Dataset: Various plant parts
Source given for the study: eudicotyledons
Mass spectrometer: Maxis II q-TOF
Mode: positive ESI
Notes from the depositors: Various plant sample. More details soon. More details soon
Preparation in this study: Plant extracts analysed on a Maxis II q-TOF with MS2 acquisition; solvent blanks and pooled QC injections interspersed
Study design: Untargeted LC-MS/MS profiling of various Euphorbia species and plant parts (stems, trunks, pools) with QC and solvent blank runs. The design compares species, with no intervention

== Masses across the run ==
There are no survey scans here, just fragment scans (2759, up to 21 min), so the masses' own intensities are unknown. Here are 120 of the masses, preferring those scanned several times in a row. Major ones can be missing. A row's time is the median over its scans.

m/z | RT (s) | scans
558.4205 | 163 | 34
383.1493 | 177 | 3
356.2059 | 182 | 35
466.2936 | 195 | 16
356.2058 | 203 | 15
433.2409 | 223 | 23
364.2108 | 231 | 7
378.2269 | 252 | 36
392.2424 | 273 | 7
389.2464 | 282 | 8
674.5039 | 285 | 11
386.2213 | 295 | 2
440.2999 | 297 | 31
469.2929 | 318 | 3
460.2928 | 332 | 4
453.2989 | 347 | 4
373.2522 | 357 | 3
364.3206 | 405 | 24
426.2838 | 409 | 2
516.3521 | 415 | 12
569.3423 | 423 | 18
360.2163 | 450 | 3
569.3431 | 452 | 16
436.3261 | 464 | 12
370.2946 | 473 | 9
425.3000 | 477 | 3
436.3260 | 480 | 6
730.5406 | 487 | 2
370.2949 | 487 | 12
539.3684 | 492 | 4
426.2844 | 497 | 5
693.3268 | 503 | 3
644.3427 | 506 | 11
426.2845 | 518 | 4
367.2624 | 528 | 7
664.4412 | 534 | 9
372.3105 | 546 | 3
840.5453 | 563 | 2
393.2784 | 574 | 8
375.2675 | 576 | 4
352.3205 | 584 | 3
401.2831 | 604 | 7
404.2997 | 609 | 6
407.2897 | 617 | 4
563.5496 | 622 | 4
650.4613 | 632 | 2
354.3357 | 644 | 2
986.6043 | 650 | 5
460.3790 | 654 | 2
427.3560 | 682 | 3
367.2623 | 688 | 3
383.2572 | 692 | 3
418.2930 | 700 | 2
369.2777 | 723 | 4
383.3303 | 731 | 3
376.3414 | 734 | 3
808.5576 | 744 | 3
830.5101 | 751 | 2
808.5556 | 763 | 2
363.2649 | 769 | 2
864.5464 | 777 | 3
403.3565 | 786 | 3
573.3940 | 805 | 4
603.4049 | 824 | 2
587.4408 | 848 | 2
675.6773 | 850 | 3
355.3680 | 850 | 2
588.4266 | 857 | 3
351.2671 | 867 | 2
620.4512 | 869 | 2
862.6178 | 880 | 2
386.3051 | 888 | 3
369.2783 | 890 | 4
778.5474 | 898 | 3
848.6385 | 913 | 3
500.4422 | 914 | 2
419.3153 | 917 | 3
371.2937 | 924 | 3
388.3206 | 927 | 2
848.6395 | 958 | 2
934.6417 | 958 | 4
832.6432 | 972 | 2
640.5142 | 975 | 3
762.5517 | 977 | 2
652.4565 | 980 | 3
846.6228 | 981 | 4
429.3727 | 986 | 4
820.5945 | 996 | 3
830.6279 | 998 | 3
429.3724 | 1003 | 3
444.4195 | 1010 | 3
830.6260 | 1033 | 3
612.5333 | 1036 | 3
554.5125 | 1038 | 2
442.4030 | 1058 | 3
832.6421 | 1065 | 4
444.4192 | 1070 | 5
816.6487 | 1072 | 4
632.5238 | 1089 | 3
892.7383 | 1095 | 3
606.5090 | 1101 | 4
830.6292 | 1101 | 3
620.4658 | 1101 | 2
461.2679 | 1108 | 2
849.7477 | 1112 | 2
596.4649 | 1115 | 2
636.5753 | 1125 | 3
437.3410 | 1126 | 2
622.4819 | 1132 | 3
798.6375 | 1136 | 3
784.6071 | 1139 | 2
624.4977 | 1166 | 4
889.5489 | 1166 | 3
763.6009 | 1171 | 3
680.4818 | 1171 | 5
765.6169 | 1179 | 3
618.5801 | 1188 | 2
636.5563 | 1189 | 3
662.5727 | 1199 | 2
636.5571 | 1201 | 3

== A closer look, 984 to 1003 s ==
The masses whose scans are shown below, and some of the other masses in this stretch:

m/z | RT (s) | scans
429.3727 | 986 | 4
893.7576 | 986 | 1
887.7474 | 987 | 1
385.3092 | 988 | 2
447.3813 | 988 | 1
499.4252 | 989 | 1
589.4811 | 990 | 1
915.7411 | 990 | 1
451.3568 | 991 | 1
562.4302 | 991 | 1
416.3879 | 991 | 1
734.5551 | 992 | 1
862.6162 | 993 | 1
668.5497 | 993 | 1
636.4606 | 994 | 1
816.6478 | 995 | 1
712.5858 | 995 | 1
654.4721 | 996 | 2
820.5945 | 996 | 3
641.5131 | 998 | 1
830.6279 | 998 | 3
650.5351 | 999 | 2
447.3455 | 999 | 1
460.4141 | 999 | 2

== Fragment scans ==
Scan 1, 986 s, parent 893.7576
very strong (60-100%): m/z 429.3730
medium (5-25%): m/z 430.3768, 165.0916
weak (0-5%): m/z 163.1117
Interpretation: The ion is C58H101O6+.
Fragment ions: 429.3730 = C29H49O2+

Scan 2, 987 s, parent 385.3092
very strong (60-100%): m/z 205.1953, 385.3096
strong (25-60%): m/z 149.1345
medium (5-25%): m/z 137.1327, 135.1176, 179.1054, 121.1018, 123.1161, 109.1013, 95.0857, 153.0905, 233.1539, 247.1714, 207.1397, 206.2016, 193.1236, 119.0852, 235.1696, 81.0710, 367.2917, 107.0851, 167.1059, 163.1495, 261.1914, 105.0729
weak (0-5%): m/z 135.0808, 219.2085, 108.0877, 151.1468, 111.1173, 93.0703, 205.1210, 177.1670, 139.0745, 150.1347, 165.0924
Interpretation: The ion is C26H41O2+.
Fragment ions: 95.0857 = C7H11+; 107.0851 = C8H11+; 109.1013 = C8H13+; 119.0852 = C9H11+; 135.0808 = C9H11O+; 137.1327 = C10H17+; 153.0905 = C9H13O2+; 167.1059 = C10H15O2+; 179.1054 = C11H15O2+; 205.1953 = C15H25+; 385.3096 = precursor

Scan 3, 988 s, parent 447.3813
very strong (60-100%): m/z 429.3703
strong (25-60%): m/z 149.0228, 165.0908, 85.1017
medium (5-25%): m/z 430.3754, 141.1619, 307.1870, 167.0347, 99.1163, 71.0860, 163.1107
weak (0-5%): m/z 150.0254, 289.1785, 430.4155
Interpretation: Tentatively Tocopherylquinone, CC1=C(C)C(=O)C(CCC(C)(O)CCCC(C)CCCC(C)CCCC(C)C)=C(C)C1=O or a related isomer (C29H50O3, [M+H]+). Likely class: Prenol lipids.
Fragment ions: 71.0860 = C5H11+; 85.1017 = C6H13+; 99.1163 = C7H15+; 163.1107 = C11H15O+; 165.0908 = C10H13O2+; 429.3703 = C29H49O2+ loss of H2O

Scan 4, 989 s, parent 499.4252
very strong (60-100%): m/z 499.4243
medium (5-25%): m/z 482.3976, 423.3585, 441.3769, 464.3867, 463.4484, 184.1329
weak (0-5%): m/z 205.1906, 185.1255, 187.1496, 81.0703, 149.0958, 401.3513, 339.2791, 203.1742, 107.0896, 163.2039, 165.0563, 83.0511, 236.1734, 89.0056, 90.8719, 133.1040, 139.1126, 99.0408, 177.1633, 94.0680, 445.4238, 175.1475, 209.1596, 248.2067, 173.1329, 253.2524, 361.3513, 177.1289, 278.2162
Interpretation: Ion formula probably C32H55N2O2+.

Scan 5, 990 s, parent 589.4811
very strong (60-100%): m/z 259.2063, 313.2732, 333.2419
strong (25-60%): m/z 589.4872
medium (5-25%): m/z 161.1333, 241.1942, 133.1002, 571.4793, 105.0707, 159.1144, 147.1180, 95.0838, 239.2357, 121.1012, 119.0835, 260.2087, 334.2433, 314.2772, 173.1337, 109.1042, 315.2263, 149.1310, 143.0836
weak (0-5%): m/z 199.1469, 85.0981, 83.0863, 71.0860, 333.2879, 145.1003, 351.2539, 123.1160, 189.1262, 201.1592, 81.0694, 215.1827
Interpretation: The ion is C37H65O5+. Likely class: Glycerolipids. A better scan would help confirm this.
Fragment ions: 71.0860 = C5H11+; 199.1469 = C15H19+; 239.2357 = C16H31O+; 241.1942 = C18H25+; 313.2732 = C19H37O3+; 333.2419 = C21H33O3+; 589.4872 = precursor

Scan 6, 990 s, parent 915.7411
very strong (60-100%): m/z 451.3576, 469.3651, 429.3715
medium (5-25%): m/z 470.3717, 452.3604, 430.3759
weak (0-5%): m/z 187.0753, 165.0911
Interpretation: Likely formula C29H50O3 ([2M+Na]+, ion C58H100NaO6+). Likely class: Prenol lipids. This ion alone may not settle the call.
Fragment ions: 165.0911 = C10H13O2+; 187.0753 = C12H11O2+; 429.3715 = C29H49O2+; 451.3576 = C31H47O2+

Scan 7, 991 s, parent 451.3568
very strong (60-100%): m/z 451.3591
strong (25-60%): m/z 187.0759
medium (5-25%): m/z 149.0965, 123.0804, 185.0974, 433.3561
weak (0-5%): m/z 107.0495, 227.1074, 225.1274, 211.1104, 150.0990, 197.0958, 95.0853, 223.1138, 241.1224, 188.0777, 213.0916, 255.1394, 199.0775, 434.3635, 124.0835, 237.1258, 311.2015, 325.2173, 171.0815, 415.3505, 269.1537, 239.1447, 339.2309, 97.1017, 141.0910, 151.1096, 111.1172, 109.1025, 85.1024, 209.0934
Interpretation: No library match. Formula: undetermined. Fragments with one fitting formula: 123.0804 C8H11O+, 107.0495 C7H7O+, 95.0853 C7H11+.

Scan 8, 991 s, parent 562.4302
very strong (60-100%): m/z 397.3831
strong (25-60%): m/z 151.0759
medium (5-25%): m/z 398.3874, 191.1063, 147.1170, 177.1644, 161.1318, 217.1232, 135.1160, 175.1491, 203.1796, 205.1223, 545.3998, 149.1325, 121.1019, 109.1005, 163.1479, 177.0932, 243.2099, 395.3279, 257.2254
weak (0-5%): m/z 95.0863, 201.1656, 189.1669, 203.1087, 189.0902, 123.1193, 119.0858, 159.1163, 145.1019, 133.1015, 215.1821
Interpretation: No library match. Formula: undetermined. Fragments with one fitting formula: 163.1479 C12H19+, 109.1005 C8H13+.

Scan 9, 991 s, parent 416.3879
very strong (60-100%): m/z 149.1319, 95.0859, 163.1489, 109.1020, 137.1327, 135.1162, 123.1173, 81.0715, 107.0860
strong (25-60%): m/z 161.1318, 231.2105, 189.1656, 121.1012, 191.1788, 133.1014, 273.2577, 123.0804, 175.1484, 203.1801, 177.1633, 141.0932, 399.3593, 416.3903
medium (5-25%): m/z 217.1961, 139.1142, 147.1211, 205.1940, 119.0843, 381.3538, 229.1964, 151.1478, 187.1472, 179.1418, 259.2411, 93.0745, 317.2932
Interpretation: The ion is C28H50NO+.
Fragment ions: 95.0859 = C7H11+; 107.0860 = C8H11+; 119.0843 = C9H11+; 123.0804 = C8H11O+; 137.1327 = C10H17+; 151.1478 = C11H19+; 177.1633 = C13H21+; 179.1418 = C12H19O+; 187.1472 = C14H19+; 191.1788 = C14H23+; 205.1940 = C15H25+; 231.2105 = C17H27+; 259.2411 = C19H31+; 273.2577 = C20H33+; 399.3593 = C28H47O+ loss of NH3; 416.3903 = precursor

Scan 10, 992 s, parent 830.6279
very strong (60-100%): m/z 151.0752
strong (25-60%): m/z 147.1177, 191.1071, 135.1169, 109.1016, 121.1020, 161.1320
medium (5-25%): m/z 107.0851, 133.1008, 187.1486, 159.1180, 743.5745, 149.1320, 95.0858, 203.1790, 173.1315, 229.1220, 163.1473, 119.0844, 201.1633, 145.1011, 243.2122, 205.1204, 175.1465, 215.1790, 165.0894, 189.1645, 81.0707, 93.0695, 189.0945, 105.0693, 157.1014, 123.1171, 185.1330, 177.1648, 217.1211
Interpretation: Ion formula probably C53H84NO6+.
Fragment ions: 93.0695 = C7H9+; 95.0858 = C7H11+; 105.0693 = C8H9+; 107.0851 = C8H11+; 109.1016 = C8H13+; 119.0844 = C9H11+; 145.1011 = C11H13+; 151.0752 = C9H11O2+; 157.1014 = C12H13+; 163.1473 = C12H19+; 165.0894 = C10H13O2+; 201.1633 = C15H21+; 203.1790 = C15H23+; 215.1790 = C16H23+; 217.1211 = C14H17O2+; 229.1220 = C15H17O2+

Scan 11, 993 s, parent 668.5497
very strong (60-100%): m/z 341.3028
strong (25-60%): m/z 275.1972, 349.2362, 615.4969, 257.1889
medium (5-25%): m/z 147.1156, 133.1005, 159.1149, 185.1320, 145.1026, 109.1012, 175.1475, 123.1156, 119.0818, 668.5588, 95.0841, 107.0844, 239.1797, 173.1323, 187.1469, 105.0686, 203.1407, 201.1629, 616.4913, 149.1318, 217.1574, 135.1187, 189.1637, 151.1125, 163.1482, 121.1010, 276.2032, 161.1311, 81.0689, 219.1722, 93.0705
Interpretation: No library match. Formula: undetermined. Fragments with one fitting formula: 163.1482 C12H19+, 109.1012 C8H13+, 107.0844 C8H11+, 81.0689 C6H9+.

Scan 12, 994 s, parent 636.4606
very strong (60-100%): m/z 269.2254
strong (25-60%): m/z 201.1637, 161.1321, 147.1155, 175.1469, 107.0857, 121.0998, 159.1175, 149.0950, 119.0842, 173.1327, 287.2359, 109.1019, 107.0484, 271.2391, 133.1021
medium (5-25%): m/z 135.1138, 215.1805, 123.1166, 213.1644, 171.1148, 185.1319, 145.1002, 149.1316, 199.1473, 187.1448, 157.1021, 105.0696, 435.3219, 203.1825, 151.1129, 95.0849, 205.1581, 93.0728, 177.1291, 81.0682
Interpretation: Likely formula C40H58O5 ([M+NH4]+, ion C40H62NO5+).
Fragment ions: 95.0849 = C7H11+; 105.0696 = C8H9+; 107.0484 = C7H7O+; 107.0857 = C8H11+; 119.0842 = C9H11+; 145.1002 = C11H13+; 149.0950 = C10H13O+; 185.1319 = C14H17+; 199.1473 = C15H19+; 201.1637 = C15H21+; 205.1581 = C14H21O+; 269.2254 = C20H29+; 287.2359 = C20H31O+

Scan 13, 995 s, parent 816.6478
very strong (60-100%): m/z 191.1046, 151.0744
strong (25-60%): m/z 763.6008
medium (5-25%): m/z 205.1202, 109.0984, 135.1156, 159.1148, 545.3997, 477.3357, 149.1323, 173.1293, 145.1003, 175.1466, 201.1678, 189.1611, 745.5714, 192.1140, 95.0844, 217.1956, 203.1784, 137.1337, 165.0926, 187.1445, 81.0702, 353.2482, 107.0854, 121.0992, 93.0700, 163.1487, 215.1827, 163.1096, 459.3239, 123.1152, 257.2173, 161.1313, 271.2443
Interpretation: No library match. Formula: undetermined. Fragments with one fitting formula: 145.1003 C11H13+, 107.0854 C8H11+, 95.0844 C7H11+, 93.0700 C7H9+, 81.0702 C6H9+.

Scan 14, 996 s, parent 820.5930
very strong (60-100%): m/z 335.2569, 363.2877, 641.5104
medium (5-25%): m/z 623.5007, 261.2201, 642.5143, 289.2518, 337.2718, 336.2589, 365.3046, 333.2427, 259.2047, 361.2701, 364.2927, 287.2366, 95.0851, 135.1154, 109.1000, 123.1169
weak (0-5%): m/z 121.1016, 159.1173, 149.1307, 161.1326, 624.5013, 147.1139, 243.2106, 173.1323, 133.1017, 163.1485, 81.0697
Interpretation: MGDG 18:3_20:3, C47H78O10, [M+NH4]+; monogalactosyldiacylglycerol by its class-specific fragments. Chain lengths come from the fragments; sn-positions and double-bond positions are open.
Fragment ions: 95.0851 = C7H11+; 109.1000 = C8H13+; 259.2047 = C18H27O+; 261.2201 = C18H29O+; 287.2366 = C20H31O+; 289.2518 = C20H33O+; 333.2427 = C21H33O3+; 335.2569 = C21H35O3+; 337.2718 = C21H37O3+; 363.2877 = C23H39O3+; 365.3046 = C23H41O3+; 623.5007 = C41H67O4+; 641.5104 = C41H69O5+

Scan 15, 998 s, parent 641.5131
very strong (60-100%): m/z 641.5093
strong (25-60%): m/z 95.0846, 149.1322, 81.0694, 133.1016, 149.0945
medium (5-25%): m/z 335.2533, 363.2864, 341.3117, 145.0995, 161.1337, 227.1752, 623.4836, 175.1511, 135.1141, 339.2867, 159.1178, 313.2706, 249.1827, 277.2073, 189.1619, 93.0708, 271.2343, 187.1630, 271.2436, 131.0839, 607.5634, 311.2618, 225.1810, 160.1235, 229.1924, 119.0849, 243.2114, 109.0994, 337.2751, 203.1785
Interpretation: Ion formula probably C41H69O5+.

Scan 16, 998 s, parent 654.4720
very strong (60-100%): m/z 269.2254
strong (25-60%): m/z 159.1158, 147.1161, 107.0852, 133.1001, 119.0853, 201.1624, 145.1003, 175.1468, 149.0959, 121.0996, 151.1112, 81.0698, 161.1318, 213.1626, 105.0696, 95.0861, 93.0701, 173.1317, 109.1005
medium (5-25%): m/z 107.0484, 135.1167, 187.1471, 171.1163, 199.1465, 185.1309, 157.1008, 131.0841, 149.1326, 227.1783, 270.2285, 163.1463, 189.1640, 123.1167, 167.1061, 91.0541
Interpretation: Likely formula C40H60O6 ([M+NH4]+, ion C40H64NO6+).
Fragment ions: 81.0698 = C6H9+; 91.0541 = C7H7+; 93.0701 = C7H9+; 95.0861 = C7H11+; 105.0696 = C8H9+; 107.0484 = C7H7O+; 107.0852 = C8H11+; 109.1005 = C8H13+; 119.0853 = C9H11+; 131.0841 = C10H11+; 145.1003 = C11H13+; 149.0959 = C10H13O+; 151.1112 = C10H15O+; 157.1008 = C12H13+; 159.1158 = C12H15+; 167.1061 = C10H15O2+; 171.1163 = C13H15+; 185.1309 = C14H17+; 187.1471 = C14H19+; 189.1640 = C14H21+; 199.1465 = C15H19+; 201.1624 = C15H21+; 213.1626 = C16H21+; 227.1783 = C17H23+; 269.2254 = C20H29+

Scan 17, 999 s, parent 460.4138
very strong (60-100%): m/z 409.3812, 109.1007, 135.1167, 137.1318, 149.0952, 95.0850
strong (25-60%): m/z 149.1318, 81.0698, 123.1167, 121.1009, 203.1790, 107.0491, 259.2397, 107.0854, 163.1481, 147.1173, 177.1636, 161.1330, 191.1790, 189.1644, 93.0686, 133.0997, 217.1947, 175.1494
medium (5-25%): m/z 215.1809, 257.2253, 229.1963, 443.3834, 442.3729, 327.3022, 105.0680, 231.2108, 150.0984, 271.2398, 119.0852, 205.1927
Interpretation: Likely formula C30H50O2 ([M+NH4]+, ion C30H54NO2+). Likely class: Prenol lipids.
Possible structures for C30H50O2 [M+NH4]+ (probability): CC(C)=CCCC(C)=CCCC(C)=CCCC=C(C)CCC=C(C)CC=CC(C)(C)OO: 10%; C=C(C)C(CCC(C)=CCCC(C)=CCCC=C(C)CCC=C(C)CCC=C(C)C)OO: 3%; C=C(CCC=C(C)CCC=C(C)C)C(CCC=C(C)CCC=C(C)CCC=C(C)C)OO: 3%; C=C(CCC=C(C)C)C(CCC(C)=CCCC=C(C)CCC=C(C)CCC=C(C)C)OO: 3%; not listed: 81%
Fragment ions: 81.0698 = C6H9+; 93.0686 = C7H9+; 95.0850 = C7H11+; 107.0491 = C7H7O+; 107.0854 = C8H11+; 109.1007 = C8H13+; 119.0852 = C9H11+; 137.1318 = C10H17+; 149.0952 = C10H13O+; 163.1481 = C12H19+; 177.1636 = C13H21+; 191.1790 = C14H23+; 203.1790 = C15H23+; 217.1947 = C16H25+; 231.2108 = C17H27+; 257.2253 = C19H29+; 271.2398 = C20H31+; 327.3022 = C24H39+

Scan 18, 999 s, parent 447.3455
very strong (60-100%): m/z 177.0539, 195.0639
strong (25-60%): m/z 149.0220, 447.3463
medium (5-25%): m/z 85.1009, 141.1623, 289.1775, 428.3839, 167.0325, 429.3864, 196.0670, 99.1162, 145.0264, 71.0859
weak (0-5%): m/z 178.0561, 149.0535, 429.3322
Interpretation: Likely formula C28H46O4 ([M+H]+, ion C28H47O4+).
Possible structures for C28H46O4 [M+H]+ (probability): octadecyl (E)-3-(4-hydroxy-3-methoxyphenyl)prop-2-enoate, CCCCCCCCCCCCCCCCCCOC(=O)C=Cc1ccc(O)c(OC)c1: 14%; COc1cc(C=CC(=O)OCCCCCCCCCCCCCCCC(C)C)ccc1O: 8%; not listed: 78%
Fragment ions: 71.0859 = C5H11+; 85.1009 = C6H13+; 99.1162 = C7H15+; 149.0220 = C8H5O3+; 167.0325 = C8H7O4+; 177.0539 = C10H9O3+; 195.0639 = C10H11O4+; 289.1775 = C18H25O3+; 447.3463 = precursor

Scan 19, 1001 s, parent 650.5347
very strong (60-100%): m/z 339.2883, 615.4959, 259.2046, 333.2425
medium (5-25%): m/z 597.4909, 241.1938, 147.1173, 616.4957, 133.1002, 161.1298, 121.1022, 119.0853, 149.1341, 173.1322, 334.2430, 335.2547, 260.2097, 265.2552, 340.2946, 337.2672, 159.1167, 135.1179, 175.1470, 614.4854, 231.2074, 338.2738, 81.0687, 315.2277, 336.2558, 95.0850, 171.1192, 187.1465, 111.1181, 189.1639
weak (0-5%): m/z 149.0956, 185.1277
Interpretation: Ion formula probably C39H72NO6+.
Fragment ions: 81.0687 = C6H9+; 95.0850 = C7H11+; 119.0853 = C9H11+; 149.0956 = C10H13O+; 159.1167 = C12H15+; 187.1465 = C14H19+; 189.1639 = C14H21+; 241.1938 = C18H25+; 259.2046 = C18H27O+; 333.2425 = C21H33O3+; 339.2883 = C21H39O3+; 615.4959 = C39H67O5+ loss of H2O + NH3

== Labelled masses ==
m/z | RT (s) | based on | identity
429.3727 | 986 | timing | probably [M+H-H2O]+ of the molecule that gives 915.7411 (C29H50O3)
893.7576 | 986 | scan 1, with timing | probably [2M+H]+ of the molecule that gives 447.3813 (tentatively Tocopherylquinone or an isomer)
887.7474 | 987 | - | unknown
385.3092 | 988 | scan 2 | C26H41O2+
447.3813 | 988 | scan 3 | tentatively Tocopherylquinone or an isomer, C29H50O3 [M+H]+
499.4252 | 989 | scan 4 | tentatively C32H55N2O2+
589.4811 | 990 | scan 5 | probably C37H65O5+
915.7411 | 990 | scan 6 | probably C29H50O3 [2M+Na]+
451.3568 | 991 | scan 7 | unknown
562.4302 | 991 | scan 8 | unknown
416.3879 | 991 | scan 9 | C28H50NO+
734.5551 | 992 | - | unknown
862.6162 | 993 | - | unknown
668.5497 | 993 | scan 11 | unknown
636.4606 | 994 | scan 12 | probably C40H58O5 [M+NH4]+
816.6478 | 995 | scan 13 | unknown
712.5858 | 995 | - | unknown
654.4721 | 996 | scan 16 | probably C40H60O6 [M+NH4]+
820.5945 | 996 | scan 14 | MGDG 18:3_20:3, C47H78O10 [M+NH4]+
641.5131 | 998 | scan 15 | tentatively C41H69O5+
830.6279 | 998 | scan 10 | tentatively C53H84NO6+
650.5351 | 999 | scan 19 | tentatively C39H72NO6+
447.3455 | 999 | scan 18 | probably C28H46O4 [M+H]+
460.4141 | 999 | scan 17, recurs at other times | probably C30H50O2 [M+NH4]+ (perhaps background, or a peak's tail)

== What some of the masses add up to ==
- At 988 s, 2 masses probably come from one molecule, tentatively Tocopherylquinone or an isomer (C29H50O3): 447.3813 [M+H]+ and 893.7576 [2M+H]+.
- At 990 s, 2 masses probably come from one molecule, C29H50O3: 915.7411 [2M+Na]+ and 429.3727 [M+H-H2O]+.